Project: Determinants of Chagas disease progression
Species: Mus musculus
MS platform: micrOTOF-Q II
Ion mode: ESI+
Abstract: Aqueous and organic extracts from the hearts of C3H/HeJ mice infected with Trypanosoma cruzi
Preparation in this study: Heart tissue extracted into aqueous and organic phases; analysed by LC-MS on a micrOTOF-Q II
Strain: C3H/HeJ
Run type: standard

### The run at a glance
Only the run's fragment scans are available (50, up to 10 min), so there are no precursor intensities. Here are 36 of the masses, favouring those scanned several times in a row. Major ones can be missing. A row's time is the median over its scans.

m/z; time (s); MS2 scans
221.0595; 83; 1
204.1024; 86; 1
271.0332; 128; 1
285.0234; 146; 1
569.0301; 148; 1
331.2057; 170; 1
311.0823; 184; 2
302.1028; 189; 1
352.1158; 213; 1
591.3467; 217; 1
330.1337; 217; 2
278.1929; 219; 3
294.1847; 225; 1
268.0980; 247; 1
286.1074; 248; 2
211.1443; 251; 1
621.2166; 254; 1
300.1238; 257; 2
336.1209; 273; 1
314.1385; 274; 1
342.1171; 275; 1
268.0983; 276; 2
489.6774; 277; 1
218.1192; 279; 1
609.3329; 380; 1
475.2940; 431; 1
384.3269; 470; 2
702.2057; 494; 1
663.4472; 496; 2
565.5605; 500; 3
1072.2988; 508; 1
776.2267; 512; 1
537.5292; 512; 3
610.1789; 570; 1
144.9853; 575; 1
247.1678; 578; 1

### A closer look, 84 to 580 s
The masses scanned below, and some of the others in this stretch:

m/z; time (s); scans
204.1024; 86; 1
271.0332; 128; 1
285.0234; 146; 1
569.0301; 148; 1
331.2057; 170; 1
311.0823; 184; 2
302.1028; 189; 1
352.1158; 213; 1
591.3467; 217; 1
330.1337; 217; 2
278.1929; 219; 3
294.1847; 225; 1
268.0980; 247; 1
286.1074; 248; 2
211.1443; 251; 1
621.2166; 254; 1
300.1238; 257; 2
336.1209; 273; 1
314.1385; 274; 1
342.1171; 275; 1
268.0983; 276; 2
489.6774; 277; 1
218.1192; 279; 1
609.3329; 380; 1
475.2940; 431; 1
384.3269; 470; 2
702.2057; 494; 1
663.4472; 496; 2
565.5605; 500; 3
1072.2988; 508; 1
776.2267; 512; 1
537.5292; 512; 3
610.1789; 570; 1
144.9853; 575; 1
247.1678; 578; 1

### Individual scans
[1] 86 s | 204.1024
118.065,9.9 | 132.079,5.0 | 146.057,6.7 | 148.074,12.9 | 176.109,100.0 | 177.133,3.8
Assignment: Likely formula C12H13NO2 ([M+H]+, ion C12H14NO2+). Confidence 0.72.
Peak assignments: 118.065 C8H8N+ (C4H6O2 lost); 132.079 C9H10N+ (C3H4O2 lost); 176.109 C11H14NO+ (CO lost)

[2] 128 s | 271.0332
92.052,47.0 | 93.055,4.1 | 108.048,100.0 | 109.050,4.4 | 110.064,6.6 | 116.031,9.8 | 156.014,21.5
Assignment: C9H10N4O2S2, seen as [M+H]+. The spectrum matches sulfamethizole, c1cc(S(=O)(=O)Nc2nnc(C)s2)ccc1N (MSI level 2). Belongs to Benzenoids > Benzene and substituted derivatives.

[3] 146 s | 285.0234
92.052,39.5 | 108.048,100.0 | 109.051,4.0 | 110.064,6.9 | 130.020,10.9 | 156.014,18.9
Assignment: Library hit: Sulfachloropyridazine; C10H9ClN4O2S; [M+H]+; Nc1ccc(S(=O)(=O)Nc2ccc(Cl)nn2)cc1. Belongs to Benzenoids > Benzene and substituted derivatives.

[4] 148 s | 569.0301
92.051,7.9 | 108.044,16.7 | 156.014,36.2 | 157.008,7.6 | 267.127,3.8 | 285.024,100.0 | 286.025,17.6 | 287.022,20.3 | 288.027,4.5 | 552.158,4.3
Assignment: Ion formula C20H19Cl2N8O4S2+; adduct and structure open.

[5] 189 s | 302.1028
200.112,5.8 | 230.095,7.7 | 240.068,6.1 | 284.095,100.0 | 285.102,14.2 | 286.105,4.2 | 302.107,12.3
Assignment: Formula only (level 4): C16H15NO5, [M+H]+.
Peak assignments: 240.068 C14H10NO3+ (C2H6O2 lost); 284.095 C16H14NO4+ (H2O lost)

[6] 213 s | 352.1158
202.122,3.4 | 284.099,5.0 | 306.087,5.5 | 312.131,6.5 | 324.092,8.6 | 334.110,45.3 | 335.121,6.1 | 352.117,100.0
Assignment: Ion formula C18H19NNaO5+; adduct and structure open. This ion alone may not settle the call.

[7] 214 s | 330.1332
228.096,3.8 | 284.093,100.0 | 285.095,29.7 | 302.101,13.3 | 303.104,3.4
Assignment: Likely formula C18H19NO5 ([M+H]+, ion C18H20NO5+). Confidence 0.98.
Peak assignments: 284.093 C16H14NO4+ (C2H6O lost); 302.101 C16H16NO5+ (C2H4 lost)

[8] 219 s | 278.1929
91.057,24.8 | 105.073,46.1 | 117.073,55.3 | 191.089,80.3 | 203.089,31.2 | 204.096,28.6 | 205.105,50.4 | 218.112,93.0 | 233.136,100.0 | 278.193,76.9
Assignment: Tentative composition C20H24N+. A better scan would help confirm this. Some main peaks are unassigned, so the spectrum may be mixed.

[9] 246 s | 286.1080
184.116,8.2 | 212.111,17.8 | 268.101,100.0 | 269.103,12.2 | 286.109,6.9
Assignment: Ranked ion formulas (unconfirmed): C11H21NNaO4S+, score 0.14.

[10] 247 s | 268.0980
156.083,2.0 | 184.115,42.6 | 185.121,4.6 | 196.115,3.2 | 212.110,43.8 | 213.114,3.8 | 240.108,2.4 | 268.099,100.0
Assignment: Ion formula C16H14NO3+; adduct and structure open. A better scan would help confirm this.

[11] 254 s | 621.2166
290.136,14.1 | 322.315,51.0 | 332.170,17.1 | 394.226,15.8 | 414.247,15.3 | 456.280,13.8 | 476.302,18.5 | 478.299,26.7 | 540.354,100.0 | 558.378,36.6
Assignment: Tentative composition C34H34N2NaO8+. This ion alone may not settle the call. Some main peaks are unassigned, so the spectrum may be mixed.

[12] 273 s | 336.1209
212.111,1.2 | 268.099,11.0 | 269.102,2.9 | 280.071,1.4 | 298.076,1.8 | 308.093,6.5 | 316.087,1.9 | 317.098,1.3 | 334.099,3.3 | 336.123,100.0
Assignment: C18H19NO4, seen as [M+Na]+; assigned to Coumarin 314, CCOC(=O)c1cc2cc3c4c(c2oc1=O)CCCN4CCC3. Confidence 0.92. Likely class: Coumarins and derivatives.
Structure candidates for C18H19NO4 [M+Na]+, most likely first: 92% Coumarin 314, CCOC(=O)c1cc2cc3c4c(c2oc1=O)CCCN4CCC3; 8% none of these
Peak assignments: 268.099 C16H14NO3+ (C2H5NaO lost); 308.093 C16H15NNaO4+ (C2H4 lost); 336.123 precursor

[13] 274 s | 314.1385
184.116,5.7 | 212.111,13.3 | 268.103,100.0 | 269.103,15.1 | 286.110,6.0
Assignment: Comes out with scan 12, and the two masses fit one molecule, C18H19NO4, as [M+Na]+ there and [M+H]+ here. So this ion is probably C18H20NO4+.

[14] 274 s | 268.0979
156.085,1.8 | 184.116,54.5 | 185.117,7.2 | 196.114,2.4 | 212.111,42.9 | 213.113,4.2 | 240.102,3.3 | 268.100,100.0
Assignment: Tentative composition C16H14NO3+. Possibly formed in the source.

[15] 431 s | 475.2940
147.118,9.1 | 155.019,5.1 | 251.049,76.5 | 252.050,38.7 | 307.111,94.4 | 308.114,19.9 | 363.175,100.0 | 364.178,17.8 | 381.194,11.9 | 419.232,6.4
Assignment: Tentatively bis(2,4-ditert-butylphenyl) hydrogen phosphate, CC(C)(C)c1ccc(OP(=O)(O)Oc2ccc(C(C)(C)C)cc2C(C)(C)C)c(C(C)(C)C)c1 (C28H43O4P, [M+H]+). Confidence 0.56. Likely class: Organic phosphoric acids and derivatives.
Structure candidates for C28H43O4P [M+H]+, most likely first: 56% bis(2,4-ditert-butylphenyl) hydrogen phosphate, CC(C)(C)c1ccc(OP(=O)(O)Oc2ccc(C(C)(C)C)cc2C(C)(C)C)c(C(C)(C)C)c1; 44% none of these
Peak assignments: 147.118 C11H15+; 307.111 C16H20O4P+ (C12H24 lost); 363.175 C20H28O4P+ (C8H16 lost); 419.232 C24H36O4P+ (C4H8 lost)

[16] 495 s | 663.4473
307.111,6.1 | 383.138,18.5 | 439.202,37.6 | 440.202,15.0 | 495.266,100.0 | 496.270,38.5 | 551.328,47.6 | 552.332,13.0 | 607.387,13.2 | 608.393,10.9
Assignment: Likely Tris(2,4-di-tert-butylphenyl)phosphate, CC(C)(C)c1ccc(OP(=O)(Oc2ccc(C(C)(C)C)cc2C(C)(C)C)Oc2ccc(C(C)(C)C)cc2C(C)(C)C)c(C(C)(C)C)c1 (C42H63O4P, [M+H]+). Confidence 0.84. Likely class: Organic phosphoric acids and derivatives.
Structure candidates for C42H63O4P [M+H]+, most likely first: 84% Tris(2,4-di-tert-butylphenyl)phosphate, CC(C)(C)c1ccc(OP(=O)(Oc2ccc(C(C)(C)C)cc2C(C)(C)C)Oc2ccc(C(C)(C)C)cc2C(C)(C)C)c(C(C)(C)C)c1; 16% none of these
Peak assignments: 383.138 C22H24O4P+; 439.202 C26H32O4P+; 495.266 C30H40O4P+ (C12H24 lost); 551.328 C34H48O4P+ (C8H16 lost); 607.387 C38H56O4P+ (C4H8 lost)

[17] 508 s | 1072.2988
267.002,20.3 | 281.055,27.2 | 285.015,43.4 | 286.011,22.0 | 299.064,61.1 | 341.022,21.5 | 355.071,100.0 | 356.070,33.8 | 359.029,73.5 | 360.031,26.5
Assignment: Likely siloxane background ion. Confidence 0.95.

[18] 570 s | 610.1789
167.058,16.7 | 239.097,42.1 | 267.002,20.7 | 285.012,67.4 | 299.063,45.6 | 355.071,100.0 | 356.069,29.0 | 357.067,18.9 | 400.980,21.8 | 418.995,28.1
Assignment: Likely siloxane background ion. A better scan would help confirm this. Confidence 0.91.

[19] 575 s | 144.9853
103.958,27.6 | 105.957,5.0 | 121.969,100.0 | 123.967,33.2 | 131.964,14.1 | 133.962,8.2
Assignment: Likely inorganic or metal-containing ion. A better scan would help confirm this. Confidence 0.67.

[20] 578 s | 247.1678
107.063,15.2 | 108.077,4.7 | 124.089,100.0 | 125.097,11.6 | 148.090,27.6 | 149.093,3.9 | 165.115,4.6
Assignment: Possibly a dimer of the ion at 124.089. Ranked ion formulas (unconfirmed): C16H23O2+, score 0.18.

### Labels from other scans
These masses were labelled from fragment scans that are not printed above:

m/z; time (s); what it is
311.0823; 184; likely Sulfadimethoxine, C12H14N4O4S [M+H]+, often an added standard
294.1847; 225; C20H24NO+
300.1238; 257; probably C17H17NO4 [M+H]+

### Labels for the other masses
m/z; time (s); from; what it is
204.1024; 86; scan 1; probably C12H13NO2 [M+H]+
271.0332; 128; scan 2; putatively sulfamethizole, C9H10N4O2S2 [M+H]+, often an added standard
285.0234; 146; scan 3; putatively Sulfachloropyridazine, C10H9ClN4O2S [M+H]+, often an added standard
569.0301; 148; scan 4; probably C20H19Cl2N8O4S2+
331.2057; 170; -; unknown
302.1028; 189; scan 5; probably C16H15NO5 [M+H]+
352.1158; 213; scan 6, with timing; probably [M+Na]+ of the molecule that gives 330.1337 (C18H19NO5)
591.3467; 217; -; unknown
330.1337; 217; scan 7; probably C18H19NO5 [M+H]+
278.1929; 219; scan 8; tentatively C20H24N+ (the spectrum may be mixed)
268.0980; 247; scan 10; probably C16H14NO3+
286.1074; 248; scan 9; unknown
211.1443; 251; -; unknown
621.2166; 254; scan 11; tentatively C34H34N2NaO8+ (the spectrum may be mixed)
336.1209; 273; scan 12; Coumarin 314, C18H19NO4 [M+Na]+, usually a lab contaminant
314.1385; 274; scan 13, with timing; probably [M+H]+ of the molecule that gives 336.1209 (Coumarin 314), usually a lab contaminant
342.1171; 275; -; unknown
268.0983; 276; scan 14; tentatively C16H14NO3+
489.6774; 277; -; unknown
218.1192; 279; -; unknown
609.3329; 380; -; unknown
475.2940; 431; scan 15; tentatively bis(2,4-ditert-butylphenyl) hydrogen phosphate, C28H43O4P [M+H]+, usually a lab contaminant
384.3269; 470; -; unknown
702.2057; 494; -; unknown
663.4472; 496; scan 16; likely Tris(2,4-di-tert-butylphenyl)phosphate, C42H63O4P [M+H]+, usually a lab contaminant
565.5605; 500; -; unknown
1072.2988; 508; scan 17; probably a siloxane background ion
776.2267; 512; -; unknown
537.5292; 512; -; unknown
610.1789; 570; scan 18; probably a siloxane background ion
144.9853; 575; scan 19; probably an inorganic or metal-containing ion
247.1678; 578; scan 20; unknown

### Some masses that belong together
- At 217 s, 2 masses probably come from one molecule, C18H19NO5: 330.1337 [M+H]+ and 352.1158 [M+Na]+.
- At 273 s, 2 masses probably come from one molecule, Coumarin 314 (C18H19NO4), usually a lab contaminant: 336.1209 [M+Na]+ and 314.1385 [M+H]+.